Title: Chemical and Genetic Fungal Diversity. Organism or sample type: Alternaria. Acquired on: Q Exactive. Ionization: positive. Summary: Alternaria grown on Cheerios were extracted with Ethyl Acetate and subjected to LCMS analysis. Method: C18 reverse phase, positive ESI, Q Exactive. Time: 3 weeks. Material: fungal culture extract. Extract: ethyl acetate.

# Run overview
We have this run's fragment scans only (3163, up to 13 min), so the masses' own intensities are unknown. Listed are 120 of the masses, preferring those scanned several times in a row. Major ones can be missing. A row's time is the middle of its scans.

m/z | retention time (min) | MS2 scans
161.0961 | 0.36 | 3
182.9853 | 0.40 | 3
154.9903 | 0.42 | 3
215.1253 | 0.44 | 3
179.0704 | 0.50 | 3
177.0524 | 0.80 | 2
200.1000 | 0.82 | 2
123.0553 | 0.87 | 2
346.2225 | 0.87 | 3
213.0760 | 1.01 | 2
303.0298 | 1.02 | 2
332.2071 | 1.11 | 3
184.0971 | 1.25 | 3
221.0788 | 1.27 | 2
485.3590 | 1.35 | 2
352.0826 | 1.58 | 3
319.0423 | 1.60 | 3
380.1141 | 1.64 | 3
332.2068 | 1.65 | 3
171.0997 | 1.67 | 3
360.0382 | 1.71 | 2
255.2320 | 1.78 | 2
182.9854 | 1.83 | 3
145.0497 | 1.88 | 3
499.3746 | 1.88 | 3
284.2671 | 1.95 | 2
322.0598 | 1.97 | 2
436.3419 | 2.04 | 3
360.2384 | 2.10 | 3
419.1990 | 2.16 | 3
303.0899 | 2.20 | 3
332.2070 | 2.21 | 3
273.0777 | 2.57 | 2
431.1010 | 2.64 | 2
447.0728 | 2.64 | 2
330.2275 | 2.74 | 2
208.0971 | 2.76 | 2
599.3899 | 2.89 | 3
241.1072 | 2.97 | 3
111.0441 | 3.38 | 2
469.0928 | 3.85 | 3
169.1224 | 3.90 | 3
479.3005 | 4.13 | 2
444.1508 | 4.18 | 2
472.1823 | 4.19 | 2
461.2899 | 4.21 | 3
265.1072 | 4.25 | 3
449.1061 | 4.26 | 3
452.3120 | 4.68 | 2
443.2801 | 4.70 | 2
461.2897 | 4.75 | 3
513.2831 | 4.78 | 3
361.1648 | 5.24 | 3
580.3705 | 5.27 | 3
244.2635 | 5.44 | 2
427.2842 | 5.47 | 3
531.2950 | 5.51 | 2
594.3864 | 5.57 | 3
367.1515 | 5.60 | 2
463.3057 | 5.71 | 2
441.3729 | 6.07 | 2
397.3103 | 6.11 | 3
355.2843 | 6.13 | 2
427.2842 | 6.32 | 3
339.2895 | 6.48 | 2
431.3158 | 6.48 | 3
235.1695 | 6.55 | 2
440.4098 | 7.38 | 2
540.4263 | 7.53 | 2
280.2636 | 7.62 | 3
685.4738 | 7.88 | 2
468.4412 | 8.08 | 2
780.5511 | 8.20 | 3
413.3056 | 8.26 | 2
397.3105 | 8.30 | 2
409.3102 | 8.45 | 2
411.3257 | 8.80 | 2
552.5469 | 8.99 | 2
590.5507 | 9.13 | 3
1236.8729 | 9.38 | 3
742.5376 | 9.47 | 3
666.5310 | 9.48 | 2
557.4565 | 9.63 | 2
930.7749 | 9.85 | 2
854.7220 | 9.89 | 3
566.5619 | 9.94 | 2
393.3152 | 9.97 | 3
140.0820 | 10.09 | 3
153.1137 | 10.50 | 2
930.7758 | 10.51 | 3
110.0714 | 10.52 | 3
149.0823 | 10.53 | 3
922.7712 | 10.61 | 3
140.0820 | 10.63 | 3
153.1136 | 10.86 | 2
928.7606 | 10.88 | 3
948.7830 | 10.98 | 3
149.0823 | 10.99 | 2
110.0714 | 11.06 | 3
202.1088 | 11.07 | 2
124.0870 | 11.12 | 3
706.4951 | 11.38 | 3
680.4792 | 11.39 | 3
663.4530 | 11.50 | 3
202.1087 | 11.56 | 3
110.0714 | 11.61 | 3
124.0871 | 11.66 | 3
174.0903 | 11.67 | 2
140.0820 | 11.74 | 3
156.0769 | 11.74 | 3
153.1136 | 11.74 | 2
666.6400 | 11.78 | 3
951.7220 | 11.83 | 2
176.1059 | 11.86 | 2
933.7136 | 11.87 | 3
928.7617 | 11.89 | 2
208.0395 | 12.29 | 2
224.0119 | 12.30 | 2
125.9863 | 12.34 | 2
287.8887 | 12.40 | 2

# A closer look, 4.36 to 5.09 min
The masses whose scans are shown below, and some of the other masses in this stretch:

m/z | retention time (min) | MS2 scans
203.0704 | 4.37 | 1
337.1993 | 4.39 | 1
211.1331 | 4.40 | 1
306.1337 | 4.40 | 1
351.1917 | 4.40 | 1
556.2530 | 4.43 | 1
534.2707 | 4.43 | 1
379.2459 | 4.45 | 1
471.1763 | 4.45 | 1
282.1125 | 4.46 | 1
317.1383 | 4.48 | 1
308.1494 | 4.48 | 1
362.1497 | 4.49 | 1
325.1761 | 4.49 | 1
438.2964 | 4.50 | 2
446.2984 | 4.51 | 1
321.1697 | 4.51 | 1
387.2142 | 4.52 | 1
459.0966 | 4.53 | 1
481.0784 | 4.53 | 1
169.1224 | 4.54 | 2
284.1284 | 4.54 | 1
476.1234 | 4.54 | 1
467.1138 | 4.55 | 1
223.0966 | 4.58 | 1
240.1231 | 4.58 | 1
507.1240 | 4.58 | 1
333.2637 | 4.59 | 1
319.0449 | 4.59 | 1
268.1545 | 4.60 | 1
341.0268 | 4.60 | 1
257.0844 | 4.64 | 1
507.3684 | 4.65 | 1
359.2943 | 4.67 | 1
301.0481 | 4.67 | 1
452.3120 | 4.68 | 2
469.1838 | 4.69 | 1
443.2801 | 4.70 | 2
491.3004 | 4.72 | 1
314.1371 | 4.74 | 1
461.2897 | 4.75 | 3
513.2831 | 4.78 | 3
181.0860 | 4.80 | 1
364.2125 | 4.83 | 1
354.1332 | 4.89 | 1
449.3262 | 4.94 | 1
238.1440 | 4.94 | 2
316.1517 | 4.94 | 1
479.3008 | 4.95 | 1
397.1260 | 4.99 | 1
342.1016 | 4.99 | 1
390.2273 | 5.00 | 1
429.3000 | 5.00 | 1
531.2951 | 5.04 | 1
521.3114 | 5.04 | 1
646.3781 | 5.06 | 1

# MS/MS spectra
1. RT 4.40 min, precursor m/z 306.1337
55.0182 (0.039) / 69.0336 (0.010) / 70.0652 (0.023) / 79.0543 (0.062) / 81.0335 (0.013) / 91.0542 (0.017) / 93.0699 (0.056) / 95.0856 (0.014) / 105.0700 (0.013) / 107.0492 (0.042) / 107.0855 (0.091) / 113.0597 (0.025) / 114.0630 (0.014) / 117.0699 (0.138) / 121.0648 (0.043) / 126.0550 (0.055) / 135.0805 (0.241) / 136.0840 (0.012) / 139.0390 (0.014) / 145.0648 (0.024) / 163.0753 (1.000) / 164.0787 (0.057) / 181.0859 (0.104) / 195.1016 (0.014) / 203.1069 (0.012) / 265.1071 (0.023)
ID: The ion is C16H20NO5+. (p = 1.00).
Assigned peaks:
79.0543 C6H7+
93.0699 C7H9+
107.0492 C7H7O+
107.0855 C8H11+
117.0699 C9H9+
121.0648 C8H9O+
126.0550 C6H8NO2+
135.0805 C9H11O+
163.0753 C10H11O2+
181.0859 C10H13O3+

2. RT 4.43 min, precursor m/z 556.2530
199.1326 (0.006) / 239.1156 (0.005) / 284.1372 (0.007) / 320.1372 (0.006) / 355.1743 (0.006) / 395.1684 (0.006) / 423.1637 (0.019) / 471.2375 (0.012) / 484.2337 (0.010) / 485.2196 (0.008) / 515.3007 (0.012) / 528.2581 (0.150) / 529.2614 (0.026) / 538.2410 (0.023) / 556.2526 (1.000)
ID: Likely formula C29H35N5O5 ([M+Na]+, ion C29H35N5NaO5+). (p = 0.99). Likely class: Carboxylic acids and derivatives.
Assigned peaks:
199.1326 C11H19O3+
284.1372 C14H19N3NaO2+
320.1372 C17H19N3NaO2+
355.1743 C17H24N4NaO3+
395.1684 C19H24N4NaO4+
423.1637 C20H24N4NaO5+
471.2375 C26H32N4NaO3+
485.2196 C28H29N4O4+
528.2581 C28H35N5NaO4+
556.2526 C29H35N5NaO5+ (precursor)

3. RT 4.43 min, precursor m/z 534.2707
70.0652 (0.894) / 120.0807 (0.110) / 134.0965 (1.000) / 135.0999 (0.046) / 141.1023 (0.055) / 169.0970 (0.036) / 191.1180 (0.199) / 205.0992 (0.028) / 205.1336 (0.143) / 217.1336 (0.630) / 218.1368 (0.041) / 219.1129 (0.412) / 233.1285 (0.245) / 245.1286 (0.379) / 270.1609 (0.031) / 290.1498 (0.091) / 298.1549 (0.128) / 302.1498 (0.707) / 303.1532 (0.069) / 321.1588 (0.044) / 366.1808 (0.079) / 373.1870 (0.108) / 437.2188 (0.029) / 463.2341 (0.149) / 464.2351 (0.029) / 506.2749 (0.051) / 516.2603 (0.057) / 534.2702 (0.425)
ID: Elutes with scan 2, and the two masses fit one molecule, C29H35N5O5, as [M+Na]+ there and [M+H]+ here. The ion is then C29H36N5O5+.
Assigned peaks:
70.0652 C4H8N+
120.0807 C8H10N+
134.0965 C9H12N+
141.1023 C7H13N2O+
191.1180 C11H15N2O+
205.1336 C12H17N2O+
217.1336 C13H17N2O+
219.1129 C12H15N2O2+
233.1285 C13H17N2O2+
245.1286 C14H17N2O2+
290.1498 C15H20N3O3+
298.1549 C17H20N3O2+
302.1498 C16H20N3O3+
366.1808 C21H24N3O3+
373.1870 C19H25N4O4+
463.2341 C26H31N4O4+
506.2749 C28H36N5O4+
516.2603 C29H34N5O4+
534.2702 C29H36N5O5+ (precursor)
Possible structures for C29H35N5O5 [M+H]+ (probability):
CC1NC(=O)C(Cc2ccccc2)N(C)C(=O)CNC(=O)C(Cc2ccccc2)NC(=O)C2CCCN2C1=O (in silico) 0.20
other 0.80

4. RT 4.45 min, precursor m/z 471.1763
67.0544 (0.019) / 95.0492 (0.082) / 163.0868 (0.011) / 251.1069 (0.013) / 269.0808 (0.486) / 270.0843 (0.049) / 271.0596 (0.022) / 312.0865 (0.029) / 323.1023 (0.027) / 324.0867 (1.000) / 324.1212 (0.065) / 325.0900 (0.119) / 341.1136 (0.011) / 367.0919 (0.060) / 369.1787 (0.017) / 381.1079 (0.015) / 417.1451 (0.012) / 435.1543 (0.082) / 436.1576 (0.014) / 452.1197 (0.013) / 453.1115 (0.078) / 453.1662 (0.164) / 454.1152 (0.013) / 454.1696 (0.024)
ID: Tentative composition C24H27N2O8+. (p = 0.56).
Assigned peaks:
95.0492 C6H7O+
269.0808 C16H13O4+
324.0867 C18H14NO5+
367.0919 C19H15N2O6+
435.1543 C24H23N2O6+
453.1662 C24H25N2O7+

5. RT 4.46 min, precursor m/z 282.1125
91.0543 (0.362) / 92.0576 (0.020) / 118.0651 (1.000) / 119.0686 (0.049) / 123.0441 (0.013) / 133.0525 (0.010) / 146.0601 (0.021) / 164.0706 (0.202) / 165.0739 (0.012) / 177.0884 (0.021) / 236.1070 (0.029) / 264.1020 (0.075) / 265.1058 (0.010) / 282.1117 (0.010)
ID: Likely formula C17H15NO3 ([M+H]+, ion C17H16NO3+). (p = 0.99).
Assigned peaks:
91.0543 C7H7+
118.0651 C8H8N+
164.0706 C9H10NO2+
264.1020 C17H14NO2+
282.1117 C17H16NO3+ (precursor)
Possible structures for C17H15NO3 [M+H]+ (probability):
O=C(Cc1ccccc1)NC(=Cc1ccccc1)C(=O)O (in silico) 0.17
other 0.83

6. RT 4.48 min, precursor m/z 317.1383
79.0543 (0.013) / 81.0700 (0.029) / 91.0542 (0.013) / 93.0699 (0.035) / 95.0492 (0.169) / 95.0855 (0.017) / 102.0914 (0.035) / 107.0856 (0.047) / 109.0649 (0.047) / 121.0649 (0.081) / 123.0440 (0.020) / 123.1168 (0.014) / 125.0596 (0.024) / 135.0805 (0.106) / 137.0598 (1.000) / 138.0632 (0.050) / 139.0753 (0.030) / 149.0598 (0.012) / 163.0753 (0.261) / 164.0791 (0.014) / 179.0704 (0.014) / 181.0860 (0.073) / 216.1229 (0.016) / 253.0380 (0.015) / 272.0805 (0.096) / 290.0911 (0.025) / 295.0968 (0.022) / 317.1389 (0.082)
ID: The ion is C18H21O5+. (p = 0.99).
Assigned peaks:
95.0492 C6H7O+
107.0856 C8H11+
109.0649 C7H9O+
121.0649 C8H9O+
135.0805 C9H11O+
137.0598 C8H9O2+
163.0753 C10H11O2+
181.0860 C10H13O3+
317.1389 C18H21O5+ (precursor)

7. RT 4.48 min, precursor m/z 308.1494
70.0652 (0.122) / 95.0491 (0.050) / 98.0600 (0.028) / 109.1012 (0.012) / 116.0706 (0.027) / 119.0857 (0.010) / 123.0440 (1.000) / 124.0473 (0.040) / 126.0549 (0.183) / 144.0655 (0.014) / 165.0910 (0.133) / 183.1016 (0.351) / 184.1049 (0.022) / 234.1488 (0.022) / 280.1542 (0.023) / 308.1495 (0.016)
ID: The ion is C16H22NO5+. (p = 0.99).
Assigned peaks:
70.0652 C4H8N+
95.0491 C6H7O+
123.0440 C7H7O2+
126.0549 C6H8NO2+
165.0910 C10H13O2+
183.1016 C10H15O3+
308.1495 C16H22NO5+ (precursor)

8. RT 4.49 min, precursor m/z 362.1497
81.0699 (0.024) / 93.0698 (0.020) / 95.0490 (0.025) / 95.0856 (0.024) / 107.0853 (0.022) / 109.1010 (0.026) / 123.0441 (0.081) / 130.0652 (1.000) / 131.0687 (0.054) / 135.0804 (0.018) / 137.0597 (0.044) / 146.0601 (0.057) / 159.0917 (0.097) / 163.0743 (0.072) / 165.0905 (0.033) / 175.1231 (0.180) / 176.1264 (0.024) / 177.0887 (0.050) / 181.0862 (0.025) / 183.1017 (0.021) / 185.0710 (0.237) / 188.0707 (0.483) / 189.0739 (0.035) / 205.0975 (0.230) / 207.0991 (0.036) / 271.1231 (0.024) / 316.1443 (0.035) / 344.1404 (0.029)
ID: [M+H]+ of C21H19N3O3. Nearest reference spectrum Indole-3-acetyl-L-tryptophan, O=C(Cc1c[nH]c2ccccc12)NC(Cc1c[nH]c2ccccc12)C(=O)O; the fit is partial, so an isomer is as likely.
Assigned peaks:
130.0652 C9H8N+
146.0601 C9H8NO+
159.0917 C10H11N2+
185.0710 C11H9N2O+
188.0707 C11H10NO2+
205.0975 C11H13N2O2+
271.1231 C19H15N2+
316.1443 C20H18N3O+
344.1404 C21H18N3O2+

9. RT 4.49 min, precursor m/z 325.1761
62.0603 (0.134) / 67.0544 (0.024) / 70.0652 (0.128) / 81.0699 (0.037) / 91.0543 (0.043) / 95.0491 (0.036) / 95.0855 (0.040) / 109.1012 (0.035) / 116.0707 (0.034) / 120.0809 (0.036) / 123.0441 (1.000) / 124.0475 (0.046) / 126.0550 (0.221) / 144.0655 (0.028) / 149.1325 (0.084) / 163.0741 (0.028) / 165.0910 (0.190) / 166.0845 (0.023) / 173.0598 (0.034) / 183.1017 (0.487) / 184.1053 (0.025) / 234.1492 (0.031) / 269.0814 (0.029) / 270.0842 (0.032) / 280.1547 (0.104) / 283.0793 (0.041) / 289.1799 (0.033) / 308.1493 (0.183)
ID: Tentative composition C16H25N2O5+. This ion alone may not settle the call. (p = 0.87).
Assigned peaks:
62.0603 C2H8NO+
70.0652 C4H8N+
91.0543 C7H7+
123.0441 C7H7O2+
126.0550 C6H8NO2+
149.1325 C11H17+
165.0910 C10H13O2+
183.1017 C10H15O3+
280.1547 C15H22NO4+
308.1493 C16H22NO5+

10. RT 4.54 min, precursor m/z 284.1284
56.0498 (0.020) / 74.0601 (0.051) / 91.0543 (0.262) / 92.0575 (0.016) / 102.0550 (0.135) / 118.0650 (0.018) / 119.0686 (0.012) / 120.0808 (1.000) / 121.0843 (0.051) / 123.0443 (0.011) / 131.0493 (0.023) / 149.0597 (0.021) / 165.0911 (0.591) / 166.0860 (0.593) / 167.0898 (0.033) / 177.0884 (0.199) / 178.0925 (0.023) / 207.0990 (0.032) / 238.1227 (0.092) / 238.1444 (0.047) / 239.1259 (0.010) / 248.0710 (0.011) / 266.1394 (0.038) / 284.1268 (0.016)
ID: C17H17NO3, [M+H]+: O=C(Cc1ccccc1)NC(Cc1ccccc1)C(=O)O or an isomer (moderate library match).
Assigned peaks:
91.0543 C7H7+
120.0808 C8H10N+
131.0493 C9H7O+
149.0597 C9H9O2+
166.0860 C9H12NO2+
238.1227 C16H16NO+
284.1268 C17H18NO3+ (precursor)

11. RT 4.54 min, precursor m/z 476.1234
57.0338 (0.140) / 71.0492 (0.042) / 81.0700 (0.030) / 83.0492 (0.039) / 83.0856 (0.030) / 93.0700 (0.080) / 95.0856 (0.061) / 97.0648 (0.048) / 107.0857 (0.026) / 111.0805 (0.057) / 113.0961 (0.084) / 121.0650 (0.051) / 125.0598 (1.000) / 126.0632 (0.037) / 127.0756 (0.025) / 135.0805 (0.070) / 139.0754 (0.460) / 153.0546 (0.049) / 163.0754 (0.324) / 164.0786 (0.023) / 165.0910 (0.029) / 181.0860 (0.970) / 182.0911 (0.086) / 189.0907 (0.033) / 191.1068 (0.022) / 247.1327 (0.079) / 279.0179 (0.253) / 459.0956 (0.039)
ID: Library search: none. Ranked ion formulas (unconfirmed): C19H26NO11S+, score 0.25. Small ions: 139.0754 C8H11O2+, 135.0805 C9H11O+, 125.0598 C7H9O2+, 121.0650 C8H9O+, 113.0961 C7H13O+, 111.0805 C7H11O+, 95.0856 C7H11+, 93.0700 C7H9+, 57.0338 C3H5O+.

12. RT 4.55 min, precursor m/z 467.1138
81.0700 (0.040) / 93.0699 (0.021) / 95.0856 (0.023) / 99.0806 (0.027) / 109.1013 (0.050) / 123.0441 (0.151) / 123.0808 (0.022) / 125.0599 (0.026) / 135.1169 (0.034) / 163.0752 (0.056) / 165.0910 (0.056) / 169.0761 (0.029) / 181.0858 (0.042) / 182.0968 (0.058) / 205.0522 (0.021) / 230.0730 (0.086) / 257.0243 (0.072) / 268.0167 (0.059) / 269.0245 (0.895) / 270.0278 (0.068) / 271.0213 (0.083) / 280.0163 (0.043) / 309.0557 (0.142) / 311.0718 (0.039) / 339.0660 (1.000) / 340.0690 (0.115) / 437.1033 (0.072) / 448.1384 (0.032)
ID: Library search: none. Formula: undetermined. Small ions: 123.0441 C7H7O2+, 109.1013 C8H13+.

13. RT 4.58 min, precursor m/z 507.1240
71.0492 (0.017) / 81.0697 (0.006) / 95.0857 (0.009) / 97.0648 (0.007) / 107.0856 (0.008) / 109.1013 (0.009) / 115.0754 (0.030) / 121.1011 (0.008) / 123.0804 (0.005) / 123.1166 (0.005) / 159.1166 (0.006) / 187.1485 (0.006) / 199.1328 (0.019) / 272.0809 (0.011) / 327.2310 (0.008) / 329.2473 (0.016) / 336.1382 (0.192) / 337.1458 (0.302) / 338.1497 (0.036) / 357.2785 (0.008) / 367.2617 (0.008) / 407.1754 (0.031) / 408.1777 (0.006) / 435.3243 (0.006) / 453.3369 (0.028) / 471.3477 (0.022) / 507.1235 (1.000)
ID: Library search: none. Formula: undetermined. Small ions: 115.0754 C6H11O2+, 71.0492 C4H7O+.

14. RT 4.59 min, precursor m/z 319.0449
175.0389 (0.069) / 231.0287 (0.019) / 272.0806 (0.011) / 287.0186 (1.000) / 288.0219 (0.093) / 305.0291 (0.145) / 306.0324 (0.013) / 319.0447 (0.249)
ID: The ion is C15H11O8+. (p = 1.00).
Assigned peaks:
175.0389 C10H7O3+
305.0291 C14H9O8+
319.0447 C15H11O8+ (precursor)

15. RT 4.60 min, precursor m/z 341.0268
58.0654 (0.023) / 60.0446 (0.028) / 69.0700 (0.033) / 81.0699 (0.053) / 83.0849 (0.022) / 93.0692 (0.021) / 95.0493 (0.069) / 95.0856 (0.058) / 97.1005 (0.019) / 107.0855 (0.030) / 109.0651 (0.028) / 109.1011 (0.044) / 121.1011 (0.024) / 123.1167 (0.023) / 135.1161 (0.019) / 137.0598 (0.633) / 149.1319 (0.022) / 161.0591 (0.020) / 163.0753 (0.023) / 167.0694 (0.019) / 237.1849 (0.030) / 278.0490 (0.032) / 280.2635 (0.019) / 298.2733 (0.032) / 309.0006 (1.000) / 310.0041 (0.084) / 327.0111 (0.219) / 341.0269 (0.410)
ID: Likely formula C15H10O8 ([M+Na]+, ion C15H10NaO8+). (p = 0.98).
Assigned peaks:
327.0111 C14H8NaO8+
341.0269 C15H10NaO8+ (precursor)
Possible structures for C15H10O8 [M+Na]+ (probability):
4-O-Carbomethoxylamellicolic anhydride, COC(=O)c1c(O)c2c3c(c(O)cc(O)c3c1C)C(=O)OC2=O 0.08
Lateropyrone, COC(=O)c1oc(=O)c2c(O)c3c(=O)cc(C)oc3cc2c1O 0.06
other 0.86

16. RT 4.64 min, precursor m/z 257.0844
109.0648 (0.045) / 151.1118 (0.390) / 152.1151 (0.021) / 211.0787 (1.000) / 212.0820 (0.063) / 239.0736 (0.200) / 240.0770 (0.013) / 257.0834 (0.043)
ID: Likely formula C12H16O4S ([M+H]+, ion C12H17O4S+). (p = 0.94).
Assigned peaks:
109.0648 C7H9O+
151.1118 C10H15O+
211.0787 C11H15O2S+
239.0736 C12H15O3S+
257.0834 C12H17O4S+ (precursor)

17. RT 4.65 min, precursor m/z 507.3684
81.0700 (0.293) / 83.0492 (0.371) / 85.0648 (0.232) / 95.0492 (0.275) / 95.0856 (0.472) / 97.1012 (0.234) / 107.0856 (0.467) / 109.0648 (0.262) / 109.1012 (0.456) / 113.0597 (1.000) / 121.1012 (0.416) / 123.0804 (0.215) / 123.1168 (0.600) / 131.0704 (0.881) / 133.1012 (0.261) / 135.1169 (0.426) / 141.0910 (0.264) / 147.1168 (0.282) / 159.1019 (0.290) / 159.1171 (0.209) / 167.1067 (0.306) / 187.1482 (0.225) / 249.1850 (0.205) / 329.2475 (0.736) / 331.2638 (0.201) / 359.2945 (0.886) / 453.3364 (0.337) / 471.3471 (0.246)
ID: The ion is C30H51O6+. (p = 0.96).
Assigned peaks:
81.0700 C6H9+
83.0492 C5H7O+
85.0648 C5H9O+
95.0492 C6H7O+
95.0856 C7H11+
97.1012 C7H13+
107.0856 C8H11+
109.0648 C7H9O+
109.1012 C8H13+
113.0597 C6H9O2+
121.1012 C9H13+
123.0804 C8H11O+
123.1168 C9H15+
131.0704 C6H11O3+
133.1012 C10H13+
135.1169 C10H15+
141.0910 C8H13O2+
147.1168 C11H15+
159.1019 C8H15O3+
159.1171 C12H15+
167.1067 C10H15O2+
187.1482 C14H19+
249.1850 C16H25O2+
329.2475 C22H33O2+
331.2638 C22H35O2+
359.2945 C24H39O2+
453.3364 C30H45O3+
471.3471 C30H47O4+

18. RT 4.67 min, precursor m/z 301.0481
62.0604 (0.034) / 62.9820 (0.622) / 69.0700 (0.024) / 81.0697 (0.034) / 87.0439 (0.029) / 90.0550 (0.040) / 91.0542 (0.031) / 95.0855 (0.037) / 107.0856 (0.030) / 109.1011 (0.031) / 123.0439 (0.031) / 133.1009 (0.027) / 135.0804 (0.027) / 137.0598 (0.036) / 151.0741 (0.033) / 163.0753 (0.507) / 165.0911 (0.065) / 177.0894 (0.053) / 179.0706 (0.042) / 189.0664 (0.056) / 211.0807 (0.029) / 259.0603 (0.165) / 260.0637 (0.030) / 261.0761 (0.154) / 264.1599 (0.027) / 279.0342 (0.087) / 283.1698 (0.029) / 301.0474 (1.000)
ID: Elutes with scan 16, and together they fit one molecule, C12H16O4S, as [M+H]+ there and [M+2Na-H]+ here. From this scan alone: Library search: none. Formula: undetermined. Small ions: 165.0911 C10H13O2+, 137.0598 C8H9O2+, 95.0855 C7H11+, 90.0550 C3H8NO2+, 81.0697 C6H9+, 62.0604 C2H8NO+.

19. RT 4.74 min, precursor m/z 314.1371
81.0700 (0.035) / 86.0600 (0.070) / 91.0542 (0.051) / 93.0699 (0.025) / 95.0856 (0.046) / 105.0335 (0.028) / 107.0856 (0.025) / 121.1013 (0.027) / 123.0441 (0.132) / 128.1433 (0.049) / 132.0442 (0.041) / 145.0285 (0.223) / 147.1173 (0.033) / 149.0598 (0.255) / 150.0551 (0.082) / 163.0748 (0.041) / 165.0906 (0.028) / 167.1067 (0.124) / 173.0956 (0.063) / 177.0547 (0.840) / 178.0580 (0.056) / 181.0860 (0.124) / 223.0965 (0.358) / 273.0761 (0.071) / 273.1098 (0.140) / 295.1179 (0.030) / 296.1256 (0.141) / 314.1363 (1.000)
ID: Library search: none. Ranked ion formulas (unconfirmed): C11H25NO7P+, score 0.56. If right, neutral C11H24NO7P, [M+H]+. Assuming C11H25NO7P+: assigned product ions: 296.1256 C11H23NO6P+, 273.1098 C9H22O7P+, 181.0860 C10H13O3+, 177.0547 C10H9O3+, 167.1067 C10H15O2+, 163.0748 C10H11O2+, 150.0551 C8H8NO2+, 149.0598 C9H9O2+, 145.0285 C9H5O2+, 132.0442 C8H6NO+, 128.1433 C8H18N+, 123.0441 C7H7O2+, 95.0856 C7H11+, 91.0542 C7H7+, 86.0600 C4H8NO+, 81.0700 C6H9+. Precursor loses H2O to 296.1256.

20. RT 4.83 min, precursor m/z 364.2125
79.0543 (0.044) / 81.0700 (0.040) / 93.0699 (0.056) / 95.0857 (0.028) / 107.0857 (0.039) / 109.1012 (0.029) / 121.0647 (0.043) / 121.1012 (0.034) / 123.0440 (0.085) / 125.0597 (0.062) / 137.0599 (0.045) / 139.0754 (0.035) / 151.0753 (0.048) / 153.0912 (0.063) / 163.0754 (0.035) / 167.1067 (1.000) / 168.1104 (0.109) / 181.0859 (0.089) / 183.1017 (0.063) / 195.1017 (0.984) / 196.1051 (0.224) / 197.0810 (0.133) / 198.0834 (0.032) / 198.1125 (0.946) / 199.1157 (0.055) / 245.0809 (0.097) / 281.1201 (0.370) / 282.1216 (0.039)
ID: Tentative composition C20H30NO5+. (p = 0.69).
Assigned peaks:
79.0543 C6H7+
81.0700 C6H9+
93.0699 C7H9+
121.0647 C8H9O+
123.0440 C7H7O2+
125.0597 C7H9O2+
137.0599 C8H9O2+
151.0753 C9H11O2+
153.0912 C9H13O2+
167.1067 C10H15O2+
181.0859 C10H13O3+
183.1017 C10H15O3+
195.1017 C11H15O3+
197.0810 C10H13O4+
198.1125 C10H16NO3+

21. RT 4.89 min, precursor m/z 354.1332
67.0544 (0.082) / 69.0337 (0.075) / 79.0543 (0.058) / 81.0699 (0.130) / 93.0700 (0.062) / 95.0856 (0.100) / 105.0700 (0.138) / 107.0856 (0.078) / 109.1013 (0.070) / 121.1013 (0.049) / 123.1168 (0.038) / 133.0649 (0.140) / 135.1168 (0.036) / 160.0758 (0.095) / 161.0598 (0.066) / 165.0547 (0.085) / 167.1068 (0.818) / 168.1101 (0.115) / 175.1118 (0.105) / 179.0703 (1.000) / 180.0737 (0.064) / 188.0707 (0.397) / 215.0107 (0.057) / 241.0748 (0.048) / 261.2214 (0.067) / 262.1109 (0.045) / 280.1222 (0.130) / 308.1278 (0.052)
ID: Tentative composition C20H20NO5+. (p = 0.78).
Assigned peaks:
67.0544 C5H7+
69.0337 C4H5O+
79.0543 C6H7+
81.0699 C6H9+
93.0700 C7H9+
95.0856 C7H11+
105.0700 C8H9+
107.0856 C8H11+
109.1013 C8H13+
121.1013 C9H13+
133.0649 C9H9O+
160.0758 C10H10NO+
161.0598 C10H9O2+
165.0547 C9H9O3+
167.1068 C10H15O2+
175.1118 C12H15O+
179.0703 C10H11O3+
188.0707 C11H10NO2+
308.1278 C19H18NO3+

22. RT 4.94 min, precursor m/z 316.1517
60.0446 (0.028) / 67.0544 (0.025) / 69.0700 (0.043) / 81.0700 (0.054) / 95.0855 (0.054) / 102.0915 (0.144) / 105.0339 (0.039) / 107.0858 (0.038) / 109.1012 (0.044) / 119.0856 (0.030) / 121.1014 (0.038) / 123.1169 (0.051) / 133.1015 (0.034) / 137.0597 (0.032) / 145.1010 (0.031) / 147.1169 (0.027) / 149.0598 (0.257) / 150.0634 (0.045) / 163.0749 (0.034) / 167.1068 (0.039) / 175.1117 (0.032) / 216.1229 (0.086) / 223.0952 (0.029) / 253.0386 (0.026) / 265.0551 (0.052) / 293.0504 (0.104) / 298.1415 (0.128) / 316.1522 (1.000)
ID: Tentative composition C16H23NNaO4+. This ion alone may not settle the call. (p = 0.73).
Assigned peaks:
60.0446 C2H6NO+
67.0544 C5H7+
69.0700 C5H9+
81.0700 C6H9+
95.0855 C7H11+
102.0915 C5H12NO+
105.0339 C7H5O+
107.0858 C8H11+
109.1012 C8H13+
119.0856 C9H11+
121.1014 C9H13+
123.1169 C9H15+
133.1015 C10H13+
137.0597 C8H9O2+
145.1010 C11H13+
147.1169 C11H15+
149.0598 C9H9O2+
163.0749 C10H11O2+
167.1068 C10H15O2+
175.1117 C12H15O+
216.1229 C10H18NO4+
223.0952 C10H16NaO4+
298.1415 C16H21NNaO3+
316.1522 C16H23NNaO4+ (precursor)

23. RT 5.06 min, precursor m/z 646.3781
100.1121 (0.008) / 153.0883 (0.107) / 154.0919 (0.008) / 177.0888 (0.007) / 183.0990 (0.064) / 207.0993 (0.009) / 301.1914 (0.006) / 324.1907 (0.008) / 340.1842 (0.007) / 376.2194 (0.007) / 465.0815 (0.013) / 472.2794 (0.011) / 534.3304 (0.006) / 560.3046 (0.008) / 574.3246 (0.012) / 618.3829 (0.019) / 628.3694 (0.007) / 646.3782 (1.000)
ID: Tentative composition C31H53N5NaO8+. This scan alone may not settle the call. (p = 0.79).
Assigned peaks:
100.1121 C6H14N+
153.0883 C7H14NaO2+
177.0888 C9H14NaO2+
183.0990 C8H16NaO3+
207.0993 C10H16NaO3+
301.1914 C18H25N2O2+
340.1842 C14H27N3NaO5+
376.2194 C15H30N5O6+
560.3046 C26H43N5NaO7+
618.3829 C30H53N5NaO7+
628.3694 C31H51N5NaO7+
646.3782 C31H53N5NaO8+ (precursor)

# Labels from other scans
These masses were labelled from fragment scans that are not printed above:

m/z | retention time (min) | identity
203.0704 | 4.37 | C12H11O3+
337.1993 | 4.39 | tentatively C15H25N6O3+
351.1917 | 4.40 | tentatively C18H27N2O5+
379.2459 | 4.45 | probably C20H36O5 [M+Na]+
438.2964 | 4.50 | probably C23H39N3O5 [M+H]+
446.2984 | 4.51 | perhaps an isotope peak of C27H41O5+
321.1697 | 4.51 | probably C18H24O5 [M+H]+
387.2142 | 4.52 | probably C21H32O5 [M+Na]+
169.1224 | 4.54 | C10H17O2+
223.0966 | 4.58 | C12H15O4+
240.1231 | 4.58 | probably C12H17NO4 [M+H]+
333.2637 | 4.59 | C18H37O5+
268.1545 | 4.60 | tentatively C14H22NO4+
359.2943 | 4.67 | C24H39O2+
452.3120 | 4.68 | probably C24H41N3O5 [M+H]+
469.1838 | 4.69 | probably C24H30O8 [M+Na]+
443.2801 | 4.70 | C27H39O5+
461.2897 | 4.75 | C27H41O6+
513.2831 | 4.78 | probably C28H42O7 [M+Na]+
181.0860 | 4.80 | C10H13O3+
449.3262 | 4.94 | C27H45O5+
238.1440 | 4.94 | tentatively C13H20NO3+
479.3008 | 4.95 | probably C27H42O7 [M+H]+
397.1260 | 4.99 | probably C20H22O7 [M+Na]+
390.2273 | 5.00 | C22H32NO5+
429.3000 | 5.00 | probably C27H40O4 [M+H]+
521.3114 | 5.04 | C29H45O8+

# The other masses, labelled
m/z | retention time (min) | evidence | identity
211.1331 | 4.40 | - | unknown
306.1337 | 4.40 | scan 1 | C16H20NO5+
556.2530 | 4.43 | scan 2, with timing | probably [M+Na]+ of the molecule that gives 534.2707 (C29H35N5O5)
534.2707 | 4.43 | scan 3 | probably C29H35N5O5 [M+H]+
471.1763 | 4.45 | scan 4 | tentatively C24H27N2O8+
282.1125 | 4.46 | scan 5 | probably C17H15NO3 [M+H]+
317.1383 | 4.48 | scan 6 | C18H21O5+
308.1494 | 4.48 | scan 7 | C16H22NO5+
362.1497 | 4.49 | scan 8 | tentatively Indole-3-acetyl-L-tryptophan or an isomer, C21H19N3O3 [M+H]+
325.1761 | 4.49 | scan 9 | tentatively C16H25N2O5+
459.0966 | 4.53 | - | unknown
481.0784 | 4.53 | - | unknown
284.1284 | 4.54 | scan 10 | tentatively O=C(Cc1ccccc1)NC(Cc1ccccc1)C(=O)O or an isomer, C17H17NO3 [M+H]+
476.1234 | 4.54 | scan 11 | unknown
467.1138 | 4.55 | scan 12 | unknown
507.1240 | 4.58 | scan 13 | unknown
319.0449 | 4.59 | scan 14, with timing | probably [M+H]+ of the molecule that gives 341.0268 (C15H10O8)
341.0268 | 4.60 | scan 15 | probably C15H10O8 [M+Na]+
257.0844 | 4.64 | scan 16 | probably C12H16O4S [M+H]+
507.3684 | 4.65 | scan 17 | C30H51O6+
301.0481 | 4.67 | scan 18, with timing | probably [M+2Na-H]+ of the molecule that gives 257.0844 (C12H16O4S)
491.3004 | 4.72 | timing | probably [M+H]+ of the molecule that gives 513.2831 (C28H42O7)
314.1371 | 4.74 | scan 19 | unknown
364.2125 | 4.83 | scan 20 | tentatively C20H30NO5+
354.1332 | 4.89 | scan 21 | tentatively C20H20NO5+
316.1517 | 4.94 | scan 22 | tentatively C16H23NNaO4+
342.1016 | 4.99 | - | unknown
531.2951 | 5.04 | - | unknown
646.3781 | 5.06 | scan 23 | tentatively C31H53N5NaO8+

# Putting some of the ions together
- At 4.43 min, 2 masses probably come from one molecule, C29H35N5O5: 534.2707 [M+H]+ and 556.2530 [M+Na]+.
- At 4.60 min, 2 masses probably come from one molecule, C15H10O8: 341.0268 [M+Na]+ and 319.0449 [M+H]+.
- At 4.64 min, 2 masses probably come from one molecule, C12H16O4S: 257.0844 [M+H]+ and 301.0481 [M+2Na-H]+.
- At 4.78 min, 2 masses probably come from one molecule, C28H42O7: 513.2831 [M+Na]+ and 491.3004 [M+H]+.